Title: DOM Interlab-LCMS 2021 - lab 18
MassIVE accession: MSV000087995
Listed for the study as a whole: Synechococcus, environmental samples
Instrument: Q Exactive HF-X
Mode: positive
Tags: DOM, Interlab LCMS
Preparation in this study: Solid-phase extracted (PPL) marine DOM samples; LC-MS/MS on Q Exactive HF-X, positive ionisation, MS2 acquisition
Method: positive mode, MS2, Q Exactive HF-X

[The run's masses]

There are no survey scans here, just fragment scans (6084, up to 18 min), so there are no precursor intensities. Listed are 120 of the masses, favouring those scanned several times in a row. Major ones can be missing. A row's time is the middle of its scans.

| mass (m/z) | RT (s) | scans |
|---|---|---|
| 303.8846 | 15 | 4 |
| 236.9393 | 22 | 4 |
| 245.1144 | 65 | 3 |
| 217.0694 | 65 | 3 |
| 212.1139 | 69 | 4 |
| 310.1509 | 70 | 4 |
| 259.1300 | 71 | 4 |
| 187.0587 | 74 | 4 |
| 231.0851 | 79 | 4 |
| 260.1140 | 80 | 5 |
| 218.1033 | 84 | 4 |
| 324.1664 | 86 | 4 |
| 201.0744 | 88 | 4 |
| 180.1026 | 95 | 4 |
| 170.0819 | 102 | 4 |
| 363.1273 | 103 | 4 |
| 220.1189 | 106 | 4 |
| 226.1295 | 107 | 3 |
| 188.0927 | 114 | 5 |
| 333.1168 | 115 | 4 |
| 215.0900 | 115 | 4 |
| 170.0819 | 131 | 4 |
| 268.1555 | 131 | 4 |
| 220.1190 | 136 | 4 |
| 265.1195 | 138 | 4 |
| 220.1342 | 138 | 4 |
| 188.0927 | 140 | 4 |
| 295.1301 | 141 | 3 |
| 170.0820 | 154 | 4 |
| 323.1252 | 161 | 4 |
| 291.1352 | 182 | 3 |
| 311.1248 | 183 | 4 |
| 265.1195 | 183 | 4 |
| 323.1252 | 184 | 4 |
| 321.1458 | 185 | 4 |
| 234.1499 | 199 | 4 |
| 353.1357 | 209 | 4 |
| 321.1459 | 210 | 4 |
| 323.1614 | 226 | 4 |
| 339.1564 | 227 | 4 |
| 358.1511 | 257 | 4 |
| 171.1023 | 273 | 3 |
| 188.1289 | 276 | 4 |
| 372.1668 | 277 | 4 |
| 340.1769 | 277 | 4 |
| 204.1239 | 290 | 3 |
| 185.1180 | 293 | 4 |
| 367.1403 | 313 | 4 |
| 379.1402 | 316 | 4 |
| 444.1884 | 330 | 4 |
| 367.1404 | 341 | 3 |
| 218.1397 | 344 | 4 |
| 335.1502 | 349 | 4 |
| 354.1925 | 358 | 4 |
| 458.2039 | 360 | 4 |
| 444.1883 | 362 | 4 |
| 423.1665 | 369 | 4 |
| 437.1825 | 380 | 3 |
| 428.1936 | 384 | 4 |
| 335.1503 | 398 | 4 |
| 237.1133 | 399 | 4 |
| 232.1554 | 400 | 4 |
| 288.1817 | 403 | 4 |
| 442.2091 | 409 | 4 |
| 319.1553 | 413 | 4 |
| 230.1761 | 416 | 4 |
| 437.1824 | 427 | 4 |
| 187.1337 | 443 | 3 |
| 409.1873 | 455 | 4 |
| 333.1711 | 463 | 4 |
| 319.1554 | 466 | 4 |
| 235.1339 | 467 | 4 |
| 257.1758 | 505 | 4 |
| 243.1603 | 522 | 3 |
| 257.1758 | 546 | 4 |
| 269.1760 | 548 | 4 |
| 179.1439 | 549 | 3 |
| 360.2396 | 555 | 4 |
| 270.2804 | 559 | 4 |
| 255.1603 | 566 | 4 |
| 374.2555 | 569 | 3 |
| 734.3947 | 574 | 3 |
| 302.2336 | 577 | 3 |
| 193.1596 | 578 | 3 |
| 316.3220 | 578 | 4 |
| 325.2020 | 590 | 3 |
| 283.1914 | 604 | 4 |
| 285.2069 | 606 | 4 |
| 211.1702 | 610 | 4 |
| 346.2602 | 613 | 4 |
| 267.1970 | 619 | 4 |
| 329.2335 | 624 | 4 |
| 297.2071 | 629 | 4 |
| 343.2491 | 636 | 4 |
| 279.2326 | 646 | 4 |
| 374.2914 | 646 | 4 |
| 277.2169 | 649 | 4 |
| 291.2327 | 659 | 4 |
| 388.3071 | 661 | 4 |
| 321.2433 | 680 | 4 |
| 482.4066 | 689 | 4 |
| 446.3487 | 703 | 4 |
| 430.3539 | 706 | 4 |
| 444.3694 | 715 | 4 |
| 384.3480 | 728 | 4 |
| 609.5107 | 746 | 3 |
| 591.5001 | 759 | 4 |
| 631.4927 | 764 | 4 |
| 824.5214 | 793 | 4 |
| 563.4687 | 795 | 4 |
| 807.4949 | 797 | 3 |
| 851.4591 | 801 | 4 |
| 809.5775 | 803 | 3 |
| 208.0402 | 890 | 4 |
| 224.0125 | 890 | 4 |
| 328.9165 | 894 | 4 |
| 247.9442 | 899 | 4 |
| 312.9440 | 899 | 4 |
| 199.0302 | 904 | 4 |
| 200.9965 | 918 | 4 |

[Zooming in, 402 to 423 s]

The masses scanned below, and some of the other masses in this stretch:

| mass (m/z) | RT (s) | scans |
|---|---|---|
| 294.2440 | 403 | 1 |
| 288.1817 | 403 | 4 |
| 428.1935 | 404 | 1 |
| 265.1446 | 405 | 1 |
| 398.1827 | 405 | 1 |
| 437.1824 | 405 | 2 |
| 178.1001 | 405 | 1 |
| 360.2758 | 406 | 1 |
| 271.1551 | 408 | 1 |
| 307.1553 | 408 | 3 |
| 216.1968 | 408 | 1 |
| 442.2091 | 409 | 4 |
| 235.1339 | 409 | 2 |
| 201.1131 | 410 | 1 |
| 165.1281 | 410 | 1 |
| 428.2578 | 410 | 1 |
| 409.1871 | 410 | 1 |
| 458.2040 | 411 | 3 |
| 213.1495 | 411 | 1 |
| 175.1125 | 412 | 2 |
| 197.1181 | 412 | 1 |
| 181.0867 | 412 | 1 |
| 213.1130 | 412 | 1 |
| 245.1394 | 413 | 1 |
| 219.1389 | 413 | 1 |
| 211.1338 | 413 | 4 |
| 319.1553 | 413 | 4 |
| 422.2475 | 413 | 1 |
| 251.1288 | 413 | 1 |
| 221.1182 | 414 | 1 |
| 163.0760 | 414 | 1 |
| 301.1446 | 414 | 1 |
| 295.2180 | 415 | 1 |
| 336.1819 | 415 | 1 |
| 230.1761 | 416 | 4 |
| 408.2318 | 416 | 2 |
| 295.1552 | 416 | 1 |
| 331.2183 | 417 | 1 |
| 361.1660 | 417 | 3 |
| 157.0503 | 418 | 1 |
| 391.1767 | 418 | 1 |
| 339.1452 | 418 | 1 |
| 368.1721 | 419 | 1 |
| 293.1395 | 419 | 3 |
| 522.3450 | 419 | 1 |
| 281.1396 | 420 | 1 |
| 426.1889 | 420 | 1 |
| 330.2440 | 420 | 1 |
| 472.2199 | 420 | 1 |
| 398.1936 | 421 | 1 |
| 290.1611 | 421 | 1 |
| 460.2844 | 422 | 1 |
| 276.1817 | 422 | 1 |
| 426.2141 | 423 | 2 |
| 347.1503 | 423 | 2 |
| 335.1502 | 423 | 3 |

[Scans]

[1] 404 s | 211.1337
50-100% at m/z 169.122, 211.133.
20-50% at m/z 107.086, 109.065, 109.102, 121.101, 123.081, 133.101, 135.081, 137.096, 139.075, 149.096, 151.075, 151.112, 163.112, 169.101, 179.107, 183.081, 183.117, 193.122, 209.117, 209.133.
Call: Ion formula C12H19O3+; adduct and structure open.
Annotated peaks:
- m/z 211.133 C12H19O3+ precursor
- m/z 193.122 C12H17O2+
- m/z 179.107 C11H15O2+
- m/z 169.122 C10H17O2+
- m/z 163.112 C11H15O+
- m/z 151.112 C10H15O+
- m/z 151.075 C9H11O2+
- m/z 149.096 C10H13O+
- m/z 139.075 C8H11O2+
- m/z 137.096 C9H13O+
- m/z 135.081 C9H11O+
- m/z 133.101 C10H13+
- m/z 123.081 C8H11O+
- m/z 121.101 C9H13+
- m/z 109.102 C8H13+
- m/z 109.065 C7H9O+
- m/z 107.086 C8H11+

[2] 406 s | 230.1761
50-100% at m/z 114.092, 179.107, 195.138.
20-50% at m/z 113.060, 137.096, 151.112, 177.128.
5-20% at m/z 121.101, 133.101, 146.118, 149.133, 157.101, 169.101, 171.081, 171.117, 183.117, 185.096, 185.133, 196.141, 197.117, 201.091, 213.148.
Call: Ion formula C12H24NO3+; adduct and structure open.
Annotated peaks:
- m/z 213.148 C12H21O3+
- m/z 195.138 C12H19O2+
- m/z 177.128 C12H17O+
- m/z 151.112 C10H15O+
- m/z 149.133 C11H17+
- m/z 137.096 C9H13O+
- m/z 133.101 C10H13+
- m/z 121.101 C9H13+
- m/z 113.060 C6H9O2+

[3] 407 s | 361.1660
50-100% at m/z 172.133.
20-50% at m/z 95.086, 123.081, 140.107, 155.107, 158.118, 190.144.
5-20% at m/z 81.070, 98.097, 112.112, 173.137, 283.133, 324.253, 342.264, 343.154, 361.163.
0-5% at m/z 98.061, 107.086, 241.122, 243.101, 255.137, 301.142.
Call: Ion formula C20H25O6+; adduct and structure open. A better scan would help confirm this. Much of the strong signal is not assigned to this ion.

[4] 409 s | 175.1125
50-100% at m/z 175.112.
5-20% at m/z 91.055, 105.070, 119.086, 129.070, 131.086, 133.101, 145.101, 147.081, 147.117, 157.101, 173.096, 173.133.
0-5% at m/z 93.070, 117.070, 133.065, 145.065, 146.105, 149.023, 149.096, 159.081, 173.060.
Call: Ion formula C12H15O+; adduct and structure open.
Annotated peaks:
- m/z 175.112 C12H15O+ precursor
- m/z 159.081 C11H11O+
- m/z 157.101 C12H13+
- m/z 149.096 C10H13O+
- m/z 147.117 C11H15+
- m/z 147.081 C10H11O+
- m/z 145.101 C11H13+
- m/z 145.065 C10H9O+
- m/z 133.101 C10H13+
- m/z 133.065 C9H9O+
- m/z 131.086 C10H11+
- m/z 129.070 C10H9+
- m/z 119.086 C9H11+
- m/z 117.070 C9H9+
- m/z 105.070 C8H9+
- m/z 93.070 C7H9+
- m/z 91.055 C7H7+

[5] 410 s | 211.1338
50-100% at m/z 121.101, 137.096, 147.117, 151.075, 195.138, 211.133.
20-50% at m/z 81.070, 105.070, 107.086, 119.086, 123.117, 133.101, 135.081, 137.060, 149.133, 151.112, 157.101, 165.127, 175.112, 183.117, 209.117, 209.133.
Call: Ion formula C12H19O3+; adduct and structure open.
Annotated peaks:
- m/z 211.133 C12H19O3+ precursor
- m/z 175.112 C12H15O+
- m/z 165.127 C11H17O+
- m/z 157.101 C12H13+
- m/z 151.112 C10H15O+
- m/z 151.075 C9H11O2+
- m/z 149.133 C11H17+
- m/z 147.117 C11H15+
- m/z 137.096 C9H13O+
- m/z 137.060 C8H9O2+
- m/z 135.081 C9H11O+
- m/z 133.101 C10H13+
- m/z 123.117 C9H15+
- m/z 121.101 C9H13+
- m/z 119.086 C9H11+
- m/z 107.086 C8H11+
- m/z 105.070 C8H9+
- m/z 81.070 C6H9+

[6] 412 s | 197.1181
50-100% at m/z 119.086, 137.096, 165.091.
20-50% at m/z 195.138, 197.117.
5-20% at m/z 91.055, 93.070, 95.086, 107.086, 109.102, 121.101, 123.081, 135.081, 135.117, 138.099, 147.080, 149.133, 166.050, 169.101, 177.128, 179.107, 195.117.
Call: C11H17O3+; most likely C11H16O3 as [M+H]+. No structure assigned.
Annotated peaks:
- m/z 197.117 C11H17O3+ precursor
- m/z 179.107 C11H15O2+
- m/z 165.091 C10H13O2+
- m/z 147.080 C10H11O+
- m/z 137.096 C9H13O+
- m/z 135.117 C10H15+
- m/z 135.081 C9H11O+
- m/z 123.081 C8H11O+
- m/z 121.101 C9H13+
- m/z 119.086 C9H11+
- m/z 109.102 C8H13+
- m/z 107.086 C8H11+
- m/z 95.086 C7H11+
- m/z 93.070 C7H9+
- m/z 91.055 C7H7+

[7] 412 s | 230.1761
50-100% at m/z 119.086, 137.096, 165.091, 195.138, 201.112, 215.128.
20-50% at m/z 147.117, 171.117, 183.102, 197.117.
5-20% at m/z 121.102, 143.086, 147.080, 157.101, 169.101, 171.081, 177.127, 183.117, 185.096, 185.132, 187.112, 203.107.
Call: C12H24NO3+; most likely C12H20O3 as [M+NH4]+. No structure assigned. Much of the strong signal is not assigned to this ion.

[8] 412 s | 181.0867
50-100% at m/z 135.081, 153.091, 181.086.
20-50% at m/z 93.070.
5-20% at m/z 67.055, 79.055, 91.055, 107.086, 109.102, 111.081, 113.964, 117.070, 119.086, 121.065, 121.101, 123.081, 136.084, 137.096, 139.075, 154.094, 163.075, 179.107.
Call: Ion formula C10H13O3+; adduct and structure open.
Annotated peaks:
- m/z 181.086 C10H13O3+ precursor
- m/z 163.075 C10H11O2+
- m/z 153.091 C9H13O2+
- m/z 139.075 C8H11O2+
- m/z 137.096 C9H13O+
- m/z 135.081 C9H11O+
- m/z 123.081 C8H11O+
- m/z 121.065 C8H9O+
- m/z 119.086 C9H11+
- m/z 117.070 C9H9+
- m/z 111.081 C7H11O+
- m/z 109.102 C8H13+
- m/z 107.086 C8H11+
- m/z 93.070 C7H9+
- m/z 91.055 C7H7+
- m/z 79.055 C6H7+
- m/z 67.055 C5H7+

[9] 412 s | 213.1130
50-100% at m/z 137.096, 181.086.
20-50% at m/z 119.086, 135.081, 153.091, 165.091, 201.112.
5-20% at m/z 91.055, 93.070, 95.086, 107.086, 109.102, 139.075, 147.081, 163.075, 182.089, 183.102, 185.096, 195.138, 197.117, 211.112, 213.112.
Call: Ion formula C11H17O4+; adduct and structure open.
Annotated peaks:
- m/z 213.112 C11H17O4+ precursor
- m/z 183.102 C10H15O3+
- m/z 181.086 C10H13O3+
- m/z 165.091 C10H13O2+
- m/z 163.075 C10H11O2+
- m/z 153.091 C9H13O2+
- m/z 147.081 C10H11O+
- m/z 139.075 C8H11O2+
- m/z 137.096 C9H13O+
- m/z 135.081 C9H11O+
- m/z 119.086 C9H11+
- m/z 109.102 C8H13+
- m/z 107.086 C8H11+
- m/z 95.086 C7H11+
- m/z 93.070 C7H9+
- m/z 91.055 C7H7+

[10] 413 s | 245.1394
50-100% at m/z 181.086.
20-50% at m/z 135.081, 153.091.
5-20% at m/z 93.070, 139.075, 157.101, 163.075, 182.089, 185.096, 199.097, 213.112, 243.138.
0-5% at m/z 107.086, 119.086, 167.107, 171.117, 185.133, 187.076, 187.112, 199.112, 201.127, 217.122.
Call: C12H21O5+; most likely C12H20O5 as [M+H]+. No structure assigned.
Annotated peaks:
- m/z 213.112 C11H17O4+
- m/z 199.097 C10H15O4+
- m/z 181.086 C10H13O3+
- m/z 163.075 C10H11O2+
- m/z 153.091 C9H13O2+
- m/z 139.075 C8H11O2+
- m/z 135.081 C9H11O+
- m/z 119.086 C9H11+
- m/z 93.070 C7H9+

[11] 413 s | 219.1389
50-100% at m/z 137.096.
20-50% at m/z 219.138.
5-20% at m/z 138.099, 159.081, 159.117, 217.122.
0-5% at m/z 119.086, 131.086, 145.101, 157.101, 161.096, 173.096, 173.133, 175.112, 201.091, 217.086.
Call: Ion formula C14H19O2+; adduct and structure open.
Annotated peaks:
- m/z 219.138 C14H19O2+ precursor
- m/z 175.112 C12H15O+
- m/z 173.096 C12H13O+
- m/z 161.096 C11H13O+
- m/z 159.117 C12H15+
- m/z 159.081 C11H11O+
- m/z 145.101 C11H13+
- m/z 137.096 C9H13O+
- m/z 131.086 C10H11+

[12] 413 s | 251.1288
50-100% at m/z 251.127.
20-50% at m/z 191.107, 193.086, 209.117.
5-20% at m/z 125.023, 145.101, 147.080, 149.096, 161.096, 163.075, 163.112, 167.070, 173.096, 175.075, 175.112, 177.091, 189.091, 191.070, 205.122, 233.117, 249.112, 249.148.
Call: C14H19O4+; most likely C14H18O4 as [M+H]+. No structure assigned.
Annotated peaks:
- m/z 251.127 C14H19O4+ precursor
- m/z 233.117 C14H17O3+
- m/z 209.117 C12H17O3+
- m/z 205.122 C13H17O2+
- m/z 193.086 C11H13O3+
- m/z 191.107 C12H15O2+
- m/z 191.070 C11H11O3+
- m/z 189.091 C12H13O2+
- m/z 177.091 C11H13O2+
- m/z 175.112 C12H15O+
- m/z 175.075 C11H11O2+
- m/z 173.096 C12H13O+
- m/z 167.070 C9H11O3+
- m/z 163.112 C11H15O+
- m/z 163.075 C10H11O2+
- m/z 161.096 C11H13O+
- m/z 149.096 C10H13O+
- m/z 147.080 C10H11O+
- m/z 145.101 C11H13+
- m/z 125.023 C6H5O3+

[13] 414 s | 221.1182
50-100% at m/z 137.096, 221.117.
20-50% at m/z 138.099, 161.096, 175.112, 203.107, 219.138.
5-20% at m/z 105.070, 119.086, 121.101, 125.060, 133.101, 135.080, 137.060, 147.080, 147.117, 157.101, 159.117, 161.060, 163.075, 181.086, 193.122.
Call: Ion formula C13H17O3+; adduct and structure open.
Annotated peaks:
- m/z 221.117 C13H17O3+ precursor
- m/z 203.107 C13H15O2+
- m/z 193.122 C12H17O2+
- m/z 181.086 C10H13O3+
- m/z 175.112 C12H15O+
- m/z 163.075 C10H11O2+
- m/z 161.096 C11H13O+
- m/z 161.060 C10H9O2+
- m/z 159.117 C12H15+
- m/z 157.101 C12H13+
- m/z 147.117 C11H15+
- m/z 147.080 C10H11O+
- m/z 137.096 C9H13O+
- m/z 137.060 C8H9O2+
- m/z 135.080 C9H11O+
- m/z 133.101 C10H13+
- m/z 125.060 C7H9O2+
- m/z 121.101 C9H13+
- m/z 119.086 C9H11+
- m/z 105.070 C8H9+

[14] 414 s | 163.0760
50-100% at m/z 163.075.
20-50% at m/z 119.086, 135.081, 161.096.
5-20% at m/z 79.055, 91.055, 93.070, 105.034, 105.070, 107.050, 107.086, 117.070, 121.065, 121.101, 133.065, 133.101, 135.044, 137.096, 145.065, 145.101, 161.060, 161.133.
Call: Ion formula C10H11O2+; adduct and structure open.
Annotated peaks:
- m/z 163.075 C10H11O2+ precursor
- m/z 145.065 C10H9O+
- m/z 135.081 C9H11O+
- m/z 135.044 C8H7O2+
- m/z 133.065 C9H9O+
- m/z 121.065 C8H9O+
- m/z 119.086 C9H11+
- m/z 117.070 C9H9+
- m/z 107.086 C8H11+
- m/z 107.050 C7H7O+
- m/z 105.070 C8H9+
- m/z 105.034 C7H5O+
- m/z 93.070 C7H9+
- m/z 91.055 C7H7+
- m/z 79.055 C6H7+

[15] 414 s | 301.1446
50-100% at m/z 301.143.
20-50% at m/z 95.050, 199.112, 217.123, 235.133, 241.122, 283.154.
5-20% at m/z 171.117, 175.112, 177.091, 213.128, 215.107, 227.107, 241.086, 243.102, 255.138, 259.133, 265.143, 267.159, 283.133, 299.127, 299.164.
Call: Ion formula C18H21O4+; adduct and structure open.
Annotated peaks:
- m/z 301.143 C18H21O4+ precursor
- m/z 283.133 C18H19O3+
- m/z 259.133 C16H19O3+
- m/z 255.138 C17H19O2+
- m/z 243.102 C15H15O3+
- m/z 241.122 C16H17O2+
- m/z 241.086 C15H13O3+
- m/z 235.133 C14H19O3+
- m/z 227.107 C15H15O2+
- m/z 217.123 C14H17O2+
- m/z 215.107 C14H15O2+
- m/z 213.128 C15H17O+
- m/z 199.112 C14H15O+
- m/z 177.091 C11H13O2+
- m/z 175.112 C12H15O+
- m/z 171.117 C13H15+
- m/z 95.050 C6H7O+

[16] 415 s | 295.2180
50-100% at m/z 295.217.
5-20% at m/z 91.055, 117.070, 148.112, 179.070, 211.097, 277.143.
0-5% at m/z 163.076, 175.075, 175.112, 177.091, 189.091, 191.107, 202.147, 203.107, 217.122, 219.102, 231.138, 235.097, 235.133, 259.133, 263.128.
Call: Ion formula C20H27N2+; adduct and structure open.

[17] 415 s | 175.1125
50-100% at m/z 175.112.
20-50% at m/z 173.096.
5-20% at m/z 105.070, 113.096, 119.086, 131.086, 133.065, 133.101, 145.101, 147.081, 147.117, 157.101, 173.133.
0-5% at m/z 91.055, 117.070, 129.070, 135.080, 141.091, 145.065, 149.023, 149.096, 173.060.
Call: Ion formula C12H15O+; adduct and structure open.
Annotated peaks:
- m/z 175.112 C12H15O+ precursor
- m/z 157.101 C12H13+
- m/z 149.096 C10H13O+
- m/z 147.117 C11H15+
- m/z 147.081 C10H11O+
- m/z 145.101 C11H13+
- m/z 145.065 C10H9O+
- m/z 135.080 C9H11O+
- m/z 133.101 C10H13+
- m/z 133.065 C9H9O+
- m/z 131.086 C10H11+
- m/z 129.070 C10H9+
- m/z 119.086 C9H11+
- m/z 117.070 C9H9+
- m/z 105.070 C8H9+
- m/z 91.055 C7H7+

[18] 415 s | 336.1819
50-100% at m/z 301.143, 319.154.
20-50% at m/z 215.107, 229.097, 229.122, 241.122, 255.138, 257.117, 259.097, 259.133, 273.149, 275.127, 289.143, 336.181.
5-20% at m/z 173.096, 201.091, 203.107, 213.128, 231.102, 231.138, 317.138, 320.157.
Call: C18H26NO5+; most likely C18H22O5 as [M+NH4]+. No structure assigned.
Annotated peaks:
- m/z 336.181 C18H26NO5+ precursor
- m/z 319.154 C18H23O5+
- m/z 301.143 C18H21O4+
- m/z 289.143 C17H21O4+
- m/z 273.149 C17H21O3+
- m/z 259.133 C16H19O3+
- m/z 259.097 C15H15O4+
- m/z 257.117 C16H17O3+
- m/z 255.138 C17H19O2+
- m/z 241.122 C16H17O2+
- m/z 231.138 C15H19O2+
- m/z 231.102 C14H15O3+
- m/z 229.122 C15H17O2+
- m/z 215.107 C14H15O2+
- m/z 213.128 C15H17O+
- m/z 203.107 C13H15O2+
- m/z 201.091 C13H13O2+
- m/z 173.096 C12H13O+

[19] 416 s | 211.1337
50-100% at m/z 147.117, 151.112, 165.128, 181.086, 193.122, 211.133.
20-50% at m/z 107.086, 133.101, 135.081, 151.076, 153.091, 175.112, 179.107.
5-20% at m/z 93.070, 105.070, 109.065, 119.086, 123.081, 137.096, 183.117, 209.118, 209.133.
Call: Ion formula C12H19O3+; adduct and structure open.
Annotated peaks:
- m/z 211.133 C12H19O3+ precursor
- m/z 193.122 C12H17O2+
- m/z 181.086 C10H13O3+
- m/z 179.107 C11H15O2+
- m/z 175.112 C12H15O+
- m/z 165.128 C11H17O+
- m/z 153.091 C9H13O2+
- m/z 151.112 C10H15O+
- m/z 151.076 C9H11O2+
- m/z 147.117 C11H15+
- m/z 137.096 C9H13O+
- m/z 135.081 C9H11O+
- m/z 133.101 C10H13+
- m/z 123.081 C8H11O+
- m/z 119.086 C9H11+
- m/z 109.065 C7H9O+
- m/z 107.086 C8H11+
- m/z 105.070 C8H9+
- m/z 93.070 C7H9+

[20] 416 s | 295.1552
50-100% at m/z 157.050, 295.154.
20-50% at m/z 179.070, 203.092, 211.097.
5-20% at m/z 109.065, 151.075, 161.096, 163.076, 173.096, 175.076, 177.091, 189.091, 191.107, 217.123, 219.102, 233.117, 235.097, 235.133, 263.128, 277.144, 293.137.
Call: Ion formula C16H23O5+; adduct and structure open.
Annotated peaks:
- m/z 295.154 C16H23O5+ precursor
- m/z 277.144 C16H21O4+
- m/z 263.128 C15H19O4+
- m/z 235.133 C14H19O3+
- m/z 235.097 C13H15O4+
- m/z 233.117 C14H17O3+
- m/z 219.102 C13H15O3+
- m/z 217.123 C14H17O2+
- m/z 211.097 C11H15O4+
- m/z 203.092 C9H15O5+
- m/z 191.107 C12H15O2+
- m/z 189.091 C12H13O2+
- m/z 179.070 C10H11O3+
- m/z 177.091 C11H13O2+
- m/z 175.076 C11H11O2+
- m/z 173.096 C12H13O+
- m/z 163.076 C10H11O2+
- m/z 161.096 C11H13O+
- m/z 157.050 C7H9O4+
- m/z 151.075 C9H11O2+
- m/z 109.065 C7H9O+

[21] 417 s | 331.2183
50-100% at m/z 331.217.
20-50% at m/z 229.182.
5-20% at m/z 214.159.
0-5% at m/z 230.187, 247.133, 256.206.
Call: Best ion formula, uncertain: C23H27N2+.
Annotated peaks:
- m/z 331.217 C23H27N2+ precursor
- m/z 229.182 C16H23N+•
- m/z 214.159 C15H20N+

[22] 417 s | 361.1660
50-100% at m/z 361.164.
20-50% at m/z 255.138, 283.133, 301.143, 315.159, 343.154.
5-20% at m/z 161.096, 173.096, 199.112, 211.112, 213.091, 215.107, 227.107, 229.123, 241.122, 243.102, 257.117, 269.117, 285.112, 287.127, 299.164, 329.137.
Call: Ion formula C20H25O6+; adduct and structure open.
Annotated peaks:
- m/z 361.164 C20H25O6+ precursor
- m/z 343.154 C20H23O5+
- m/z 315.159 C19H23O4+
- m/z 301.143 C18H21O4+
- m/z 299.164 C19H23O3+
- m/z 287.127 C17H19O4+
- m/z 285.112 C17H17O4+
- m/z 283.133 C18H19O3+
- m/z 269.117 C17H17O3+
- m/z 257.117 C16H17O3+
- m/z 255.138 C17H19O2+
- m/z 243.102 C15H15O3+
- m/z 241.122 C16H17O2+
- m/z 229.123 C15H17O2+
- m/z 227.107 C15H15O2+
- m/z 215.107 C14H15O2+
- m/z 213.091 C14H13O2+
- m/z 211.112 C15H15O+
- m/z 199.112 C14H15O+
- m/z 173.096 C12H13O+
- m/z 161.096 C11H13O+

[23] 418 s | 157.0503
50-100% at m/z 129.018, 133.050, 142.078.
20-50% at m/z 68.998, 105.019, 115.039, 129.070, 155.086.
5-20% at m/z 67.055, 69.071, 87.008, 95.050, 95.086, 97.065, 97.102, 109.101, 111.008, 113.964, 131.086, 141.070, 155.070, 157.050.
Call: Best ion formula, uncertain: C7H9O4+.

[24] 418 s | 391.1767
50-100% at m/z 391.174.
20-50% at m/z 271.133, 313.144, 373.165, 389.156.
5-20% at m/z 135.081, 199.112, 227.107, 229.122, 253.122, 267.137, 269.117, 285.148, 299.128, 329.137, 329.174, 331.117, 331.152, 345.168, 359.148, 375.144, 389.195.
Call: C21H27O7+; most likely C21H26O7 as [M+H]+. No structure assigned.
Annotated peaks:
- m/z 391.174 C21H27O7+ precursor
- m/z 375.144 C20H23O7+
- m/z 373.165 C21H25O6+
- m/z 331.117 C18H19O6+
- m/z 313.144 C19H21O4+
- m/z 299.128 C18H19O4+
- m/z 285.148 C18H21O3+
- m/z 271.133 C17H19O3+
- m/z 269.117 C17H17O3+
- m/z 229.122 C15H17O2+
- m/z 227.107 C15H15O2+
- m/z 199.112 C14H15O+
- m/z 135.081 C9H11O+

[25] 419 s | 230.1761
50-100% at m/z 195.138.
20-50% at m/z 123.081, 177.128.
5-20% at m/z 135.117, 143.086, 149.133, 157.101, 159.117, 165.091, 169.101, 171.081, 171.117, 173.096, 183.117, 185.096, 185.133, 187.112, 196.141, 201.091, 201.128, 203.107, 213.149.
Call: C12H24NO3+; most likely C12H20O3 as [M+NH4]+. No structure assigned.
Annotated peaks:
- m/z 213.149 C12H21O3+
- m/z 195.138 C12H19O2+
- m/z 177.128 C12H17O+
- m/z 159.117 C12H15+
- m/z 149.133 C11H17+
- m/z 135.117 C10H15+
- m/z 123.081 C8H11O+

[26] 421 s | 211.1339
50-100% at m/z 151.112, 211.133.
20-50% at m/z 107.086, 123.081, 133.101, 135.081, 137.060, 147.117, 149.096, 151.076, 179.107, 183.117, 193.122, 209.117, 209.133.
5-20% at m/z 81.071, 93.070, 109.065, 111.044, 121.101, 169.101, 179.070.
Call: Ion formula C12H19O3+; adduct and structure open.
Annotated peaks:
- m/z 211.133 C12H19O3+ precursor
- m/z 193.122 C12H17O2+
- m/z 179.107 C11H15O2+
- m/z 151.112 C10H15O+
- m/z 151.076 C9H11O2+
- m/z 149.096 C10H13O+
- m/z 147.117 C11H15+
- m/z 137.060 C8H9O2+
- m/z 135.081 C9H11O+
- m/z 133.101 C10H13+
- m/z 123.081 C8H11O+
- m/z 121.101 C9H13+
- m/z 111.044 C6H7O2+
- m/z 109.065 C7H9O+
- m/z 107.086 C8H11+
- m/z 93.070 C7H9+
- m/z 81.071 C6H9+

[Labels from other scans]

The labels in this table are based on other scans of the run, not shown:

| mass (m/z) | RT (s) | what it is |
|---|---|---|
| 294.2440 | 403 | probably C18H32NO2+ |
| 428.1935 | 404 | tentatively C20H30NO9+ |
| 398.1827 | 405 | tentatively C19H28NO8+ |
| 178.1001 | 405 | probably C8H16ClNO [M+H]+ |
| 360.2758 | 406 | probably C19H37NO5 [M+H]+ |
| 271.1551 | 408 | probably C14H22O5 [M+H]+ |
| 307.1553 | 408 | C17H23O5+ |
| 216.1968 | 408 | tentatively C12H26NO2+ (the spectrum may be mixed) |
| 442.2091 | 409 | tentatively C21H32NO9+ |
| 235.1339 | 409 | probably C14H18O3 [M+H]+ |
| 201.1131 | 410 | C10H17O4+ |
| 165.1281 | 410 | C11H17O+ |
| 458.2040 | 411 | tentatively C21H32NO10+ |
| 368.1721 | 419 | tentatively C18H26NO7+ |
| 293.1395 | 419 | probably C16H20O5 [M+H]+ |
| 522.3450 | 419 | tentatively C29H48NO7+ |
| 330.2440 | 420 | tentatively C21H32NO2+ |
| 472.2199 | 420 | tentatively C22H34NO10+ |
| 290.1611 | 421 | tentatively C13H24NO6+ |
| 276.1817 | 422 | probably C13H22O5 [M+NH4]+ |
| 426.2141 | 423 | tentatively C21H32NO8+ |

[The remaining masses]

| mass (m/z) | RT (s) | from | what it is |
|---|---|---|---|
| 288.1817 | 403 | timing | probably [M+NH4]+ of the molecule that gives 271.1551 (C14H22O5) |
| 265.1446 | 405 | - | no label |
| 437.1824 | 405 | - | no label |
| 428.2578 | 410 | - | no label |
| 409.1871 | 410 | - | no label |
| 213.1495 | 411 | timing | probably [M+H]+ of the molecule that gives 230.1761 (C12H20O3) |
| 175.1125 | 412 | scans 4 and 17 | C12H15O+ |
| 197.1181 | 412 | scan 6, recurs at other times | probably C11H16O3 [M+H]+ (perhaps background, or a peak's tail) |
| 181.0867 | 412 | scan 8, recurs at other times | C10H13O3+ (perhaps background, or a peak's tail) |
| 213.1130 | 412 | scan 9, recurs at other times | C11H17O4+ (perhaps background, or a peak's tail) |
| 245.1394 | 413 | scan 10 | probably C12H20O5 [M+H]+ |
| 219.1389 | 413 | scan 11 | C14H19O2+ |
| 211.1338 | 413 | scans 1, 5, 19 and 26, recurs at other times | C12H19O3+ (perhaps background, or a peak's tail) |
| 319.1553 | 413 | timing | probably [M+H]+ of the molecule that gives 336.1819 (C18H22O5) |
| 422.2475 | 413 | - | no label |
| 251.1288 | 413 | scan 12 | probably C14H18O4 [M+H]+ |
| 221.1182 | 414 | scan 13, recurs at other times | C13H17O3+ (perhaps background, or a peak's tail) |
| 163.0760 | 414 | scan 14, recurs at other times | C10H11O2+ (perhaps background, or a peak's tail) |
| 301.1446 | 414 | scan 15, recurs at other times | C18H21O4+ (perhaps background, or a peak's tail) |
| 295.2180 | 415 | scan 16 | probably C20H27N2+ |
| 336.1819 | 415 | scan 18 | probably C18H22O5 [M+NH4]+ |
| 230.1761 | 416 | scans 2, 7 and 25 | probably C12H20O3 [M+NH4]+ (the spectrum may be mixed) |
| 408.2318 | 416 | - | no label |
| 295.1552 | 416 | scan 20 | C16H23O5+ |
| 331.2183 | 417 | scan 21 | tentatively C23H27N2+ |
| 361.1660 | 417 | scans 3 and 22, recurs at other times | probably C20H25O6+ (the spectrum may be mixed) (perhaps background, or a peak's tail) |
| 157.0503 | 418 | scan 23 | tentatively C7H9O4+ |
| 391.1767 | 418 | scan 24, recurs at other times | probably C21H26O7 [M+H]+ (perhaps background, or a peak's tail) |
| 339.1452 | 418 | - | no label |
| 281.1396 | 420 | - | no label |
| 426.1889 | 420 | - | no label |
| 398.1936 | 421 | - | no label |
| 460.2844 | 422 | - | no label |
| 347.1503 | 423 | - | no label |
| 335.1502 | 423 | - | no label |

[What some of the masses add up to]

- At 408 s, 2 masses probably come from one molecule, C14H22O5: 271.1551 [M+H]+ and 288.1817 [M+NH4]+.
- At 415 s, 2 masses probably come from one molecule, C18H22O5: 336.1819 [M+NH4]+ and 319.1553 [M+H]+.
- At 416 s, 2 masses probably come from one molecule, C12H20O3: 230.1761 [M+NH4]+ and 213.1495 [M+H]+.